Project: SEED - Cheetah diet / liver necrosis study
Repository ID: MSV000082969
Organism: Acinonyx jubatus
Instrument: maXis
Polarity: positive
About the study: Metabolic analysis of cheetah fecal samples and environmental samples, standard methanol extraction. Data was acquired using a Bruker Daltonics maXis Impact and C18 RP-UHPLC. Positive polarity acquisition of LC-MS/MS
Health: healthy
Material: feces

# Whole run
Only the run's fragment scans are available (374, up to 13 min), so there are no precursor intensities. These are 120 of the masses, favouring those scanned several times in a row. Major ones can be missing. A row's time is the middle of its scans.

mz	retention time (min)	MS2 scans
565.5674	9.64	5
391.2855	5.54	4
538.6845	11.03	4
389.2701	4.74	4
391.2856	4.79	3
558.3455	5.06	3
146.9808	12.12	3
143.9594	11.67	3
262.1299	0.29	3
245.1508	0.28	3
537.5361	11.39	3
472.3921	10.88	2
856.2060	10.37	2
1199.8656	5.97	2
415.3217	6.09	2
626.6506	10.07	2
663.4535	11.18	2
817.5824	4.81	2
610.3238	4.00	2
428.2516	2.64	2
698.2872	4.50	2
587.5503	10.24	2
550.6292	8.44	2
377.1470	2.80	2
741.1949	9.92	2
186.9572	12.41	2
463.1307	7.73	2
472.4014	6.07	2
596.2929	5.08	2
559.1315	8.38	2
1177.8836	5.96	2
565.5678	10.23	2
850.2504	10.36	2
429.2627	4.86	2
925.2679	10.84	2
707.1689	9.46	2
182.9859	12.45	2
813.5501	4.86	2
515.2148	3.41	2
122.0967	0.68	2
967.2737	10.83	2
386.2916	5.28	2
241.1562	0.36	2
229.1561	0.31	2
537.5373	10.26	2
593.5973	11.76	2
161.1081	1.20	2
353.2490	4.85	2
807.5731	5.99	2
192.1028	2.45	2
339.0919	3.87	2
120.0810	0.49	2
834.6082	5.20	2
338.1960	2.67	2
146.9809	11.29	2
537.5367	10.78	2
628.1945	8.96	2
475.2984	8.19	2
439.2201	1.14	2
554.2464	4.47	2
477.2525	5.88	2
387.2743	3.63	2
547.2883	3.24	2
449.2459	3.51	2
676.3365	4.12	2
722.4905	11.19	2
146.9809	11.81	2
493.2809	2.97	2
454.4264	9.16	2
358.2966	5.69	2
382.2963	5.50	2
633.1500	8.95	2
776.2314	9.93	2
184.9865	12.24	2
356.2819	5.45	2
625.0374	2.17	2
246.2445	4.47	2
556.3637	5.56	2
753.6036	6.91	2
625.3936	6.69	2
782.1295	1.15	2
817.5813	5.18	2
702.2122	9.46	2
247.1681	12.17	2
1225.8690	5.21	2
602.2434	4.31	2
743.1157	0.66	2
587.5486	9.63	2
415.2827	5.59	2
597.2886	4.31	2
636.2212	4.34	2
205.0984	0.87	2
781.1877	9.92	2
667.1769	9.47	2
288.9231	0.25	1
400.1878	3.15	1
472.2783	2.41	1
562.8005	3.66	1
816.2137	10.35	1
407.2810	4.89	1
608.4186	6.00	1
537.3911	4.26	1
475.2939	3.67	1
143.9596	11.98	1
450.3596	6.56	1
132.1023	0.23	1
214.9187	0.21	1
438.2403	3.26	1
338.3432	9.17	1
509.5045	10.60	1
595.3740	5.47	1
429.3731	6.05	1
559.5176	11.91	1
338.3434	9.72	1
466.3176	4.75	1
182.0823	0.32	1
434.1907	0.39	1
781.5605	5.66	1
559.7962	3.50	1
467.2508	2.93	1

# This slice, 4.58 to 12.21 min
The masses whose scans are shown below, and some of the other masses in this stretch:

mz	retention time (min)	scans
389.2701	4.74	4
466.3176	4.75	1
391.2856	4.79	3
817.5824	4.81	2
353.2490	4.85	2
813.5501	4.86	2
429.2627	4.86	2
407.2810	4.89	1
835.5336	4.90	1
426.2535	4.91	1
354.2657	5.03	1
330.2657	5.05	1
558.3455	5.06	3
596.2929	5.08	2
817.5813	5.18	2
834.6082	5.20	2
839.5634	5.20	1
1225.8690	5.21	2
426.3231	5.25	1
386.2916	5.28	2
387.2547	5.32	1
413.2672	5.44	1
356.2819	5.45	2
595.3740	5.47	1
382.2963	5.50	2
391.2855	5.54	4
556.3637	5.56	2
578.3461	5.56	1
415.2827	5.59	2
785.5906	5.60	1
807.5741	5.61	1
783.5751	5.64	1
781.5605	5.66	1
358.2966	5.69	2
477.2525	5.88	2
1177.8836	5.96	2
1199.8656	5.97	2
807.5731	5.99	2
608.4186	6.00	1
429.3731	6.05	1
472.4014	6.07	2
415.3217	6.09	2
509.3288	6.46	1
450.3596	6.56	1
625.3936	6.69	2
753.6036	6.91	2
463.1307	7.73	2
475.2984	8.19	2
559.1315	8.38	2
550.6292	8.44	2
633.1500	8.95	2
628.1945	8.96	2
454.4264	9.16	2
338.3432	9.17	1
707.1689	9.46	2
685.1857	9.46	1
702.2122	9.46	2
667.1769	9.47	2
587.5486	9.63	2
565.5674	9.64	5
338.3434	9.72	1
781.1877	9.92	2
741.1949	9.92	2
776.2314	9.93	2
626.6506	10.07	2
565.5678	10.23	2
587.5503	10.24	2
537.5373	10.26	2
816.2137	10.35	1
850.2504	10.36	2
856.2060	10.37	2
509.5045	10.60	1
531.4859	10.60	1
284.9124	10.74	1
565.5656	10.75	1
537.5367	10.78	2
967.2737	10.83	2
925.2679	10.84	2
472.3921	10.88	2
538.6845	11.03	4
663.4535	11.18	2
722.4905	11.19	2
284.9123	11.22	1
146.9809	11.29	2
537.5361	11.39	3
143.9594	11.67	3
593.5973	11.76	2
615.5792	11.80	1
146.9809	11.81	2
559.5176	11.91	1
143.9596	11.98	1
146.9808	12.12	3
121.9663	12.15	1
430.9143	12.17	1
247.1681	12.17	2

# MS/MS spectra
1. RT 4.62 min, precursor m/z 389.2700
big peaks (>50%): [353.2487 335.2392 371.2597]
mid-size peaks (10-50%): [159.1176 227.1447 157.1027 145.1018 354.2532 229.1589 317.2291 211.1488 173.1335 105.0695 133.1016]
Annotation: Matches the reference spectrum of 3alpha,6beta,7beta,12alpha-Tetrahydroxy-5beta-cholan-24-oic Acid. Formula C24H40O6, ion [M+H-2H2O]+, structure CC(CCC(=O)O)C1CCC2C3C(O)C(O)C4CC(O)CCC4(C)C3CC(O)C12C. Could also be 2b-Hydroxycholate (CC(CCC(=O)O)C1CCC2C3C(O)CC4CC(O)C(O)CC4(C)C3CC(O)C12C). (Lipids and lipid-like molecules / Steroids and steroid derivatives)

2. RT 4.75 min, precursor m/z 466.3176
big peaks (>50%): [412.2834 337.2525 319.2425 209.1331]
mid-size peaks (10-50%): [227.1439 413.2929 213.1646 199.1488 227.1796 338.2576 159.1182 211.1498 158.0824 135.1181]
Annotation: [M+H]+ of C26H43NO6. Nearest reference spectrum glycocholic acid, CC(CCC(O)=NCC(=O)O)C1CCC2C3C(O)CC4CC(O)CCC4(C)C3CC(O)C12C; the fit is partial, so an isomer is as likely. Class: Steroids and steroid derivatives.

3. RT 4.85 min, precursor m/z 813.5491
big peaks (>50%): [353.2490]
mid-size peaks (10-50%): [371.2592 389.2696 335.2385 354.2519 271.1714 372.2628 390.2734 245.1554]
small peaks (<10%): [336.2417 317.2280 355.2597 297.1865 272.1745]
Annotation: Ion formula C48H77O10+; adduct and structure open. Likely class: Steroids and steroid derivatives.

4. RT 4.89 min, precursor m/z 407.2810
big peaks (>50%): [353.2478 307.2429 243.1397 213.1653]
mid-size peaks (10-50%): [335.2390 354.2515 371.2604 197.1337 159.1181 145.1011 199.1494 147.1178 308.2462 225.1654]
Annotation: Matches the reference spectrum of 3-alpha-7-beta-12-keto. Formula C24H38O5, ion [M+H]+, structure C(CC(C)C1CCC2C3C(O)CC4CC(O)CCC4(C)C3CC(=O)C12C)C(=O)O. Class: Steroids and steroid derivatives.

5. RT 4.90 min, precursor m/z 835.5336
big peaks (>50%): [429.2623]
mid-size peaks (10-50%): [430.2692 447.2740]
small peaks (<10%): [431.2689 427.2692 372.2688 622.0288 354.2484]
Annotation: Appears at about the same time as scan 4, and together they fit one molecule, C24H38O5, as [M+H]+ there and [2M+Na]+ here. That would make the ion C48H76NaO10+.

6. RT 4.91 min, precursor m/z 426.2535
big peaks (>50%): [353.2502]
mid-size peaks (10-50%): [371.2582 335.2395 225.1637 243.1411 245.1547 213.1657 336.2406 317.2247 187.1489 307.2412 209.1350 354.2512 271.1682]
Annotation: No confident formula. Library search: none.

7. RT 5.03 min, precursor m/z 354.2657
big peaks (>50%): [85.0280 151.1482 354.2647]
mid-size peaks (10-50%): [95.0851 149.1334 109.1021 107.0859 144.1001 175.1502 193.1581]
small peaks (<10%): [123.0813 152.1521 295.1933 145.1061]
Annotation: Ion formula C20H36NO4+; adduct and structure open. Likely class: Fatty Acyls.

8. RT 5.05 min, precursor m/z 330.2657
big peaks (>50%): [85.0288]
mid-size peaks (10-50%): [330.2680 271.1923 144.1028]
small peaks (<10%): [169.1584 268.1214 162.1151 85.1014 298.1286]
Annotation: [M+H]+ of CAR 11:0, C18H35NO4 (rule-based lipid annotation).

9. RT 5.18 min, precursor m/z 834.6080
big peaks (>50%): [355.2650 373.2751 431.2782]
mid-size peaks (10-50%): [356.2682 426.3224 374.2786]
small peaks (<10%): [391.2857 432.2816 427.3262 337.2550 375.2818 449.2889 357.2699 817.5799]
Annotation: Ion formula C48H84NO10+; adduct and structure open. Likely class: Steroids and steroid derivatives.

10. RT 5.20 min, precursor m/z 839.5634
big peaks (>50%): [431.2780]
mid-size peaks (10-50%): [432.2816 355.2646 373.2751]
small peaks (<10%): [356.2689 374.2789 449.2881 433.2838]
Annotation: Ion formula C48H80NaO10+; adduct and structure open. Likely class: Steroids and steroid derivatives.

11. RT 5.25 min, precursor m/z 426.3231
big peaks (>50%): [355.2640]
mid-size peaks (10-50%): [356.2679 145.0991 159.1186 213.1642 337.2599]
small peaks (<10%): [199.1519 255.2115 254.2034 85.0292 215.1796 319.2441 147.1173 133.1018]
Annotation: cholic acid, CC(CCC(=O)O)C1CCC2C3C(O)CC4CC(O)CCC4(C)C3CC(O)C12C or a close isomer (C24H40O5, [M+NH4]+). Likely class: Steroids and steroid derivatives.
Chance of each structure for C24H40O5 [M+NH4]+: 0.41 cholic acid, CC(CCC(=O)O)C1CCC2C3C(O)CC4CC(O)CCC4(C)C3CC(O)C12C; 0.06 CC(CCC(=O)O)C1C(O)CC2C3C(O)CC4CCCCC4(C)C3CC(O)C21C; 0.06 CC(CCC(=O)O)C1CC(O)C2C3CCC4CC(O)CCC4(C)C3C(O)CC12C; 0.05 avicholic acid, CC(CCC(=O)O)C1C(O)CC2C3C(O)CC4CC(O)CCC4(C)C3CCC21C; 0.03 CC(CCC(=O)O)C1CCC2C3C(O)CC4CC(O)CCC4(C)C3C(O)CC12C; 0.39 other

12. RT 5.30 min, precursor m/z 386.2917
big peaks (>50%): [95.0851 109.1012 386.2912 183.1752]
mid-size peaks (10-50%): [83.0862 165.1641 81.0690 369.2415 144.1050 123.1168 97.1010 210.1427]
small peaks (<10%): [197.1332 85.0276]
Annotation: Ion formula C21H40NO5+; adduct and structure open.

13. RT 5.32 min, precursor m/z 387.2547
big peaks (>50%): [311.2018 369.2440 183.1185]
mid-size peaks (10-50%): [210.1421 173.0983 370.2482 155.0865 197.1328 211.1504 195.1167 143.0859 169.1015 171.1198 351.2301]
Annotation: Ion formula C24H35O4+; adduct and structure open. Likely class: Steroids and steroid derivatives.
Chance of each structure: 0.30 12alpha-hydroxy-3-oxochola-4,6-dien-24-oate, CC(CCC(=O)O)C1CCC2C3C=CC4=CC(=O)CCC4(C)C3CC(O)C12C as [M+H]+; 0.05 7alpha,12alpha-dihydroxy-3-oxochol-4-en-24-oate, CC(CCC(=O)O)C1CCC2C3C(O)CC4=CC(=O)CCC4(C)C3CC(O)C12C as [M+H-H2O]+; 0.65 other

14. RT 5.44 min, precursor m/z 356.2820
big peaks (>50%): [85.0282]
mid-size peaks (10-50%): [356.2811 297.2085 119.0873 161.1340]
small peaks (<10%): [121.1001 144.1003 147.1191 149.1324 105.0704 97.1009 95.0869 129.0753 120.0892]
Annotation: Ion formula C20H38NO4+; adduct and structure open. Likely class: Fatty Acyls.

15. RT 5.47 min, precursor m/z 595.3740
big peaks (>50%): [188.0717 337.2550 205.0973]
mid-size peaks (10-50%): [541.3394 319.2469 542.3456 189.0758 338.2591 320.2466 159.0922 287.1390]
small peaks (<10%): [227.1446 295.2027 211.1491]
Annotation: Putatively Trp-CA (C35H50N2O6, [M+H]+): c12ccccc1c(CC(NC(=O)CCC(C)C1CCC3C4C(O)CC5CC(O)CCC5(C)C4CC(O)C13C)C(=O)O)c[nH]2

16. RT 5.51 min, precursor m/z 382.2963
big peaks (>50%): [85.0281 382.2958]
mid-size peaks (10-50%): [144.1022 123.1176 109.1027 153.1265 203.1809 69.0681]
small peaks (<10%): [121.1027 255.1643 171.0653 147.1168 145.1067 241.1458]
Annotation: Ion formula C22H40NO4+; adduct and structure open.

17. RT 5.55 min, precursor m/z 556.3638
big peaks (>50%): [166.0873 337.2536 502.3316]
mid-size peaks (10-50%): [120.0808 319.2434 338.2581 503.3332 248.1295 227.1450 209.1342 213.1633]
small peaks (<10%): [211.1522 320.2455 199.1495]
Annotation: Neutral formula C33H49NO6 ([M+H]+); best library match Phe-CA, SMILES CC(CCC(=O)NC(Cc1ccccc1)C(=O)O)C1CCC2C3C(O)CC4CC(O)CCC4(C)C3CC(O)C12C. Isomers are not excluded.

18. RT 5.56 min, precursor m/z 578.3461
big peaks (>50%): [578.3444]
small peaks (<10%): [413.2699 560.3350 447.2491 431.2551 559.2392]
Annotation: Elutes with scan 17, and the two masses fit one molecule, C33H49NO6, as [M+H]+ there and [M+Na]+ here. Neutral losses: H2O to 560.3350. Likely Phe-CA, CC(CCC(=O)NC(Cc1ccccc1)C(=O)O)C1CCC2C3C(O)CC4CC(O)CCC4(C)C3CC(O)C12C or a close isomer (C33H49NO6, [M+Na]+). Likely class: Steroids and steroid derivatives.
Chance of each structure for C33H49NO6 [M+Na]+: 0.46 Phe-CA, CC(CCC(=O)NC(Cc1ccccc1)C(=O)O)C1CCC2C3C(O)CC4CC(O)CCC4(C)C3CC(O)C12C; 0.04 CC(CCC(=O)NCC(=O)OCc1ccccc1)C1CCC2C3C(O)CC4CC(O)CCC4(C)C3CC(O)C12C; 0.04 COC(=O)C(NC(=O)CCC(C)C1CCC2C3C(O)CC4CC(O)CCC4(C)C3CC(O)C12C)c1ccccc1; 0.46 other

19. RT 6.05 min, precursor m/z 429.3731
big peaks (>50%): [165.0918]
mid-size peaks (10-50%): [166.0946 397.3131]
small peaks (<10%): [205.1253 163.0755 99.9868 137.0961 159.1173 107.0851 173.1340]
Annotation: Ion C29H49O2+, likely [M+H]+ of C29H48O2; structure open. Likely class: Prenol lipids.
Chance of each structure for C29H48O2 [M+H]+: 0.19 Cc1c(C)c2c(c(C)c1O)CCC(C)(C=CCC(C)CCCC(C)CCCC(C)C)O2; 0.05 Cc1c(C)c2c(c(C)c1O)CCC(C)(CCCC(C)CCCC(C)CCC1CC1C)O2; 0.04 C=C(C)C(CCC(C)CCCC(C)C)CCC1(C)CCc2c(C)c(O)c(C)c(C)c2O1; 0.03 CCCCCCCCCCCCCC=CCC1(C)CCc2c(C)c(O)c(C)c(C)c2O1; 0.69 other

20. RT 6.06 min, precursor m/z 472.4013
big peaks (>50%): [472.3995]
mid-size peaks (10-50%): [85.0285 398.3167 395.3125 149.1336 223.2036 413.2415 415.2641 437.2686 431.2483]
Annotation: Tentative composition C27H54NO5+. A better scan would help confirm this.

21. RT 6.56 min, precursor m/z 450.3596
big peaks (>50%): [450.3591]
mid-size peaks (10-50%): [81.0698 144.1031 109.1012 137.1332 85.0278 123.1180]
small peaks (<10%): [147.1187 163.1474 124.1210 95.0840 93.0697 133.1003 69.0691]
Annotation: Ion formula C27H48NO4+; adduct and structure open. Likely class: Prenol lipids.

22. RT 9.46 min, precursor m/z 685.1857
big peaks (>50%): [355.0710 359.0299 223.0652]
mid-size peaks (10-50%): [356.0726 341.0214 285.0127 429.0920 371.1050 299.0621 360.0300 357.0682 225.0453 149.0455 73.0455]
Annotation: Reads as siloxane background ion.

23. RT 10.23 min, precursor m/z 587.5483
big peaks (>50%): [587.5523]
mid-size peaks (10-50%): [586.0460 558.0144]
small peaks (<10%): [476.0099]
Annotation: Reads as inorganic or metal-containing ion. A better scan would help confirm this.

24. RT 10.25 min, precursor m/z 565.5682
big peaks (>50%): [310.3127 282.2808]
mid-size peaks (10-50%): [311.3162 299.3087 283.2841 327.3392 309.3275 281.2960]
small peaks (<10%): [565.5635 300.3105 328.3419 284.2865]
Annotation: Likely N-[2-(hexadecanoylamino)ethyl]octadecanamide, CCCCCCCCCCCCCCCCCC(=O)NCCNC(=O)CCCCCCCCCCCCCCC or a close isomer (C36H72N2O2, [M+H]+). Likely class: Fatty Acyls.

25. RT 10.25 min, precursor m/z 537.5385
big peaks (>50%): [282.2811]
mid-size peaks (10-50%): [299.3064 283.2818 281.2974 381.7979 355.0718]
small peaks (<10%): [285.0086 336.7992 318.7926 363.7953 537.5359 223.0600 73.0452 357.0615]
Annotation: [M+H]+ of C34H68N2O2; a weak lead is N-[2-(hexadecanoylamino)ethyl]hexadecanamide, CCCCCCCCCCCCCCCC(=O)NCCNC(=O)CCCCCCCCCCCCCCC or something close to it. Likely class: Fatty Acyls.

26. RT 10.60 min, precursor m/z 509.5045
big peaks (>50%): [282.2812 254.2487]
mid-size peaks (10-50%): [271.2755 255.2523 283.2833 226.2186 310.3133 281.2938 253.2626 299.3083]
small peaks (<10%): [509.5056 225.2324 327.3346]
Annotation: [M+H]+ of C32H64N2O2; a weak lead is N-[2-(tetradecanoylamino)ethyl]hexadecanamide, CCCCCCCCCCCCCCCC(=O)NCCNC(=O)CCCCCCCCCCCCC or something close to it. Likely class: Fatty Acyls.

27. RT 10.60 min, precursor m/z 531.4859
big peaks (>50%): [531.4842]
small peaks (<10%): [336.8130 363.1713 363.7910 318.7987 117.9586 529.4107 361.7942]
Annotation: Comes out with scan 26, and together they fit one molecule, C32H64N2O2, as [M+H]+ there and [M+Na]+ here. That would make the ion C32H64N2NaO2+.

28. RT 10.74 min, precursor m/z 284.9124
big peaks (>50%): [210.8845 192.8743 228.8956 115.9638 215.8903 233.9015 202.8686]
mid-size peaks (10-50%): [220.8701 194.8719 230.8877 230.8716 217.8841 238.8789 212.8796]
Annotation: Reads as inorganic or metal-containing ion.

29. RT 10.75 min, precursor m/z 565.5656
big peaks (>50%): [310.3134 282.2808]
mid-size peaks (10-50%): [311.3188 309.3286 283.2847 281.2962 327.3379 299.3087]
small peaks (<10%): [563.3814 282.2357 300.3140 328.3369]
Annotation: Likely N-[2-(hexadecanoylamino)ethyl]octadecanamide, CCCCCCCCCCCCCCCCCC(=O)NCCNC(=O)CCCCCCCCCCCCCCC or a close isomer (C36H72N2O2, [M+H]+). Likely class: Fatty Acyls.

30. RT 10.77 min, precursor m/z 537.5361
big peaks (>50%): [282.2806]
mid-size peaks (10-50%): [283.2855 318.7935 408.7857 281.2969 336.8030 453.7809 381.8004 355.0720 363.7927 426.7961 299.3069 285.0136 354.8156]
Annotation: [M+H]+ of C34H68N2O2; a weak lead is N-[2-(hexadecanoylamino)ethyl]hexadecanamide, CCCCCCCCCCCCCCCC(=O)NCCNC(=O)CCCCCCCCCCCCCCC or something close to it. Much of the strong signal is not assigned to this ion.

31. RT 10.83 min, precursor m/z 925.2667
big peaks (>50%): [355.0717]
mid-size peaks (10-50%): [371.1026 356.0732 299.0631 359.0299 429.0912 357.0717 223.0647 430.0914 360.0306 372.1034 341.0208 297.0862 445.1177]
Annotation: Reads as siloxane background ion.

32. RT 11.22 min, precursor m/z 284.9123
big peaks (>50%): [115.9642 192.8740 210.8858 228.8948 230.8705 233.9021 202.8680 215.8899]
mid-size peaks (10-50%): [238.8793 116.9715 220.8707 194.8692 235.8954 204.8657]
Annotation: Reads as inorganic or metal-containing ion.

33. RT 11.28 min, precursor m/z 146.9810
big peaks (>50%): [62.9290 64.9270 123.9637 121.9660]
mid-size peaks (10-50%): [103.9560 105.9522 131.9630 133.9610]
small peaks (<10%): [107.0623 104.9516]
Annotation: Reads as inorganic or metal-containing ion.

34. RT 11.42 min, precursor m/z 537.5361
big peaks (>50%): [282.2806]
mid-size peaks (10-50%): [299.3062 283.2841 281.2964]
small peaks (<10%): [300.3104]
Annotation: [M+H]+ of C34H68N2O2; a weak lead is N-[2-(hexadecanoylamino)ethyl]hexadecanamide, CCCCCCCCCCCCCCCC(=O)NCCNC(=O)CCCCCCCCCCCCCCC or something close to it. Likely class: Fatty Acyls.

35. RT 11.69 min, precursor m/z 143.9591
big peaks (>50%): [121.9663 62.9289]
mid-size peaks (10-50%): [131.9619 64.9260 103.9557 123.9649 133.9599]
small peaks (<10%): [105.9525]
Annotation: Reads as inorganic or metal-containing ion.

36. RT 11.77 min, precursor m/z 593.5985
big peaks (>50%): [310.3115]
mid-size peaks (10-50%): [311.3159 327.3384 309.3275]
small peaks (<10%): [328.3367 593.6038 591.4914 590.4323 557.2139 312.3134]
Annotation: Likely CCCCCCCCCCCCCCCCCC(=O)NCCNC(=O)CCCCCCCCCCCCCCCCC or a close isomer (C38H76N2O2, [M+H]+). Likely class: Fatty Acyls.

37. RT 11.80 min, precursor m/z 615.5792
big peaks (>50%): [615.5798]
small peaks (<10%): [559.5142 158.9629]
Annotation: Elutes with scan 36, and together they fit one molecule, C38H76N2O2, as [M+H]+ there and [M+Na]+ here. Without that clue: Reads as inorganic or metal-containing ion. A better scan would help confirm this.

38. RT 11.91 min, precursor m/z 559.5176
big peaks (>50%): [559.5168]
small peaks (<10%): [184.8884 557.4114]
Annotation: Reads as inorganic or metal-containing ion. A better scan would help confirm this.

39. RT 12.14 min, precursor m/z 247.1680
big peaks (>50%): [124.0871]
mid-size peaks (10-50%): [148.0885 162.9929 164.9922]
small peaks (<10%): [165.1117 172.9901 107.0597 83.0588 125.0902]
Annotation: Ion formula C12H19N6+; adduct and structure open. A better scan would help confirm this.

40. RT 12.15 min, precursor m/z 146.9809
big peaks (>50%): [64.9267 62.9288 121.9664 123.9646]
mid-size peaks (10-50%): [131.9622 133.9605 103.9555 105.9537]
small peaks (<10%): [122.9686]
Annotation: Reads as inorganic or metal-containing ion.

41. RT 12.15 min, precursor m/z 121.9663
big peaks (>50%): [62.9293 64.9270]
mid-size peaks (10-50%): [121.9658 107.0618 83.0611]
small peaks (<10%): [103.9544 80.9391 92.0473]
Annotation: Reads as inorganic or metal-containing ion.

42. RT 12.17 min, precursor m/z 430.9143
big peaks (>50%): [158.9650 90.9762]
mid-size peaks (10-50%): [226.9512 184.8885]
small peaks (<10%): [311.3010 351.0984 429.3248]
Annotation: Reads as salt cluster ion.

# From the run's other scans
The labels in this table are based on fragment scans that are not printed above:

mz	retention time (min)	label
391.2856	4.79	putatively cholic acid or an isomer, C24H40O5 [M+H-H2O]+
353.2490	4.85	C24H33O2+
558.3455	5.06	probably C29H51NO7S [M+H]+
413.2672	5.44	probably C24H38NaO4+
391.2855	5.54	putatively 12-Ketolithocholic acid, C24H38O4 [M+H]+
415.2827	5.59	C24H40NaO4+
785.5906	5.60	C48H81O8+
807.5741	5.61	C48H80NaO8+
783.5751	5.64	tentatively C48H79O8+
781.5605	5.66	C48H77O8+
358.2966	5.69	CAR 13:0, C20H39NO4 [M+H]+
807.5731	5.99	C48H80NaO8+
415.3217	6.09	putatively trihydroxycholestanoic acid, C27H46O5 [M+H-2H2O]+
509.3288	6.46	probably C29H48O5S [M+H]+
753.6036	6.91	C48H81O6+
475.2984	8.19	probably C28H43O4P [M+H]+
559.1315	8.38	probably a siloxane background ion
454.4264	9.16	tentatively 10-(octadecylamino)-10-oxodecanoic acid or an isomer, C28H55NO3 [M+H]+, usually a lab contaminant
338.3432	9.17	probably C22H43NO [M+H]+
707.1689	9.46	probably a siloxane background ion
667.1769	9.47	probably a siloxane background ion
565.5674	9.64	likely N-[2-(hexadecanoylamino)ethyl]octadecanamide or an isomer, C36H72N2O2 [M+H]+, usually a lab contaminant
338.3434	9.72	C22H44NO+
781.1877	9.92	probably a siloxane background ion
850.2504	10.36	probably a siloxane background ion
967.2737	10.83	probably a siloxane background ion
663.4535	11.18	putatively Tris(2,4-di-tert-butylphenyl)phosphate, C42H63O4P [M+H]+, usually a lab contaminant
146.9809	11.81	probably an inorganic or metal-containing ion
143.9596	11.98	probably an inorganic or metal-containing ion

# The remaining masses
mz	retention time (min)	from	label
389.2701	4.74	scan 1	putatively 3alpha,6beta,7beta,12alpha-Tetrahydroxy-5beta-cholan-24-oic Acid or an isomer, C24H40O6 [M+H-2H2O]+
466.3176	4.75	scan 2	tentatively glycocholic acid or an isomer, C26H43NO6 [M+H]+
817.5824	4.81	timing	probably [2M+H]+ of the molecule that gives 391.2856 (putatively cholic acid or an isomer)
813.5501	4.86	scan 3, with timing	probably [2M+H]+ of the molecule that gives 407.2810 (putatively 3-alpha-7-beta-12-keto)
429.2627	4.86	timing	probably [M+Na]+ of the molecule that gives 407.2810 (putatively 3-alpha-7-beta-12-keto)
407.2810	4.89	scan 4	putatively 3-alpha-7-beta-12-keto, C24H38O5 [M+H]+
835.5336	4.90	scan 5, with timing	probably [2M+Na]+ of the molecule that gives 407.2810 (putatively 3-alpha-7-beta-12-keto)
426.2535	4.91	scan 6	unknown
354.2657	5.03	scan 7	C20H36NO4+
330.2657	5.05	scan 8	CAR 11:0, C18H35NO4 [M+H]+
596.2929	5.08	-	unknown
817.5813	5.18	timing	probably [2M+H]+ of the molecule that gives 426.3231 (cholic acid or an isomer)
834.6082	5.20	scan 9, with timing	probably [2M+NH4]+ of the molecule that gives 426.3231 (cholic acid or an isomer)
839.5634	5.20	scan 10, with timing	probably [2M+Na]+ of the molecule that gives 426.3231 (cholic acid or an isomer)
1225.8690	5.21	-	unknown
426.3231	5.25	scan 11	cholic acid or an isomer, C24H40O5 [M+NH4]+
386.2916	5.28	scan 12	C21H40NO5+
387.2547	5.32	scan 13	C24H35O4+
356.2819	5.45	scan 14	C20H38NO4+
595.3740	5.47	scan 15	putatively Trp-CA, C35H50N2O6 [M+H]+
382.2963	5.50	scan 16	C22H40NO4+
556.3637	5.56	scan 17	putatively Phe-CA, C33H49NO6 [M+H]+
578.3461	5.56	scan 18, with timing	probably [M+Na]+ of the molecule that gives 556.3637 (putatively Phe-CA)
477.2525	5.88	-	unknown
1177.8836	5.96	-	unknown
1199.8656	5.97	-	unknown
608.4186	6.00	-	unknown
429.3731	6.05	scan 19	probably C29H48O2 [M+H]+
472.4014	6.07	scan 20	tentatively C27H54NO5+
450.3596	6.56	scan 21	C27H48NO4+
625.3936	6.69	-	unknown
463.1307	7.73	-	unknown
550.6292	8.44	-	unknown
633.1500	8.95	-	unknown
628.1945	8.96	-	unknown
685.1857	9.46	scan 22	probably a siloxane background ion
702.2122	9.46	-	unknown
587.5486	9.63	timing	probably [M+Na]+ of the molecule that gives 565.5674 (likely N-[2-(hexadecanoylamino)ethyl]octadecanamide or an isomer), usually a lab contaminant
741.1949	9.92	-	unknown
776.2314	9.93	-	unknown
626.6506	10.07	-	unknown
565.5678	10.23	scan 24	likely N-[2-(hexadecanoylamino)ethyl]octadecanamide or an isomer, C36H72N2O2 [M+H]+, usually a lab contaminant
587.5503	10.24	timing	probably [M+Na]+ of the molecule that gives 565.5678 (likely N-[2-(hexadecanoylamino)ethyl]octadecanamide or an isomer), usually a lab contaminant
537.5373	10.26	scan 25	tentatively N-[2-(hexadecanoylamino)ethyl]hexadecanamide or an isomer, C34H68N2O2 [M+H]+, usually a lab contaminant
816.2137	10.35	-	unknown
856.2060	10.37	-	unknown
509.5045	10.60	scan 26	tentatively N-[2-(tetradecanoylamino)ethyl]hexadecanamide or an isomer, C32H64N2O2 [M+H]+, usually a lab contaminant
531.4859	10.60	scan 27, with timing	probably [M+Na]+ of the molecule that gives 509.5045 (C32H64N2O2), usually a lab contaminant
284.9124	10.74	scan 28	probably an inorganic or metal-containing ion
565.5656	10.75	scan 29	likely N-[2-(hexadecanoylamino)ethyl]octadecanamide or an isomer, C36H72N2O2 [M+H]+, usually a lab contaminant
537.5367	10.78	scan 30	tentatively N-[2-(hexadecanoylamino)ethyl]hexadecanamide or an isomer, C34H68N2O2 [M+H]+ (the spectrum may be mixed), usually a lab contaminant
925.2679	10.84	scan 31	probably a siloxane background ion
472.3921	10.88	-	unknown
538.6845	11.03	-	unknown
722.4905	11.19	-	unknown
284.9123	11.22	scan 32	probably an inorganic or metal-containing ion
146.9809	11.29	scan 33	probably an inorganic or metal-containing ion
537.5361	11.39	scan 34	tentatively N-[2-(hexadecanoylamino)ethyl]hexadecanamide or an isomer, C34H68N2O2 [M+H]+, usually a lab contaminant
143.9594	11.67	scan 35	probably an inorganic or metal-containing ion
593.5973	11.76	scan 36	likely CCCCCCCCCCCCCCCCCC(=O)NCCNC(=O)CCCCCCCCCCCCCCCCC or an isomer, C38H76N2O2 [M+H]+, usually a lab contaminant
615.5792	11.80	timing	probably [M+Na]+ of the molecule that gives 593.5973 (C38H76N2O2), usually a lab contaminant
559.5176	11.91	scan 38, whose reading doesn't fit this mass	unknown
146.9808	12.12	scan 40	probably an inorganic or metal-containing ion
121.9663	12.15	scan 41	probably an inorganic or metal-containing ion
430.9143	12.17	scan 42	probably a salt cluster ion
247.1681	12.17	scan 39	probably C12H19N6+

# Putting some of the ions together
- At 4.79 min, 2 masses probably come from one molecule, putatively cholic acid or an isomer (C24H40O5): 391.2856 [M+H-H2O]+ and 817.5824 [2M+H]+.
- At 4.89 min, 4 masses probably come from one molecule, putatively 3-alpha-7-beta-12-keto (C24H38O5): 407.2810 [M+H]+, 429.2627 [M+Na]+, 813.5501 [2M+H]+ and 835.5336 [2M+Na]+.
- At 5.25 min, 4 masses probably come from one molecule, cholic acid or an isomer (C24H40O5): 426.3231 [M+NH4]+, 817.5813 [2M+H]+, 839.5634 [2M+Na]+ and 834.6082 [2M+NH4]+.
- At 5.56 min, 2 masses probably come from one molecule, putatively Phe-CA (C33H49NO6): 556.3637 [M+H]+ and 578.3461 [M+Na]+.
- At 9.64 min, 2 masses probably come from one molecule, likely N-[2-(hexadecanoylamino)ethyl]octadecanamide or an isomer (C36H72N2O2), usually a lab contaminant: 565.5674 [M+H]+ and 587.5486 [M+Na]+.
- At 10.23 min, 2 masses probably come from one molecule, likely N-[2-(hexadecanoylamino)ethyl]octadecanamide or an isomer (C36H72N2O2), usually a lab contaminant: 565.5678 [M+H]+ and 587.5503 [M+Na]+.
- At 10.60 min, 2 masses probably come from one molecule, tentatively N-[2-(tetradecanoylamino)ethyl]hexadecanamide or an isomer (C32H64N2O2), usually a lab contaminant: 509.5045 [M+H]+ and 531.4859 [M+Na]+.
- At 11.76 min, 2 masses probably come from one molecule, likely CCCCCCCCCCCCCCCCCC(=O)NCCNC(=O)CCCCCCCCCCCCCCCCC or an isomer (C38H76N2O2), usually a lab contaminant: 593.5973 [M+H]+ and 615.5792 [M+Na]+.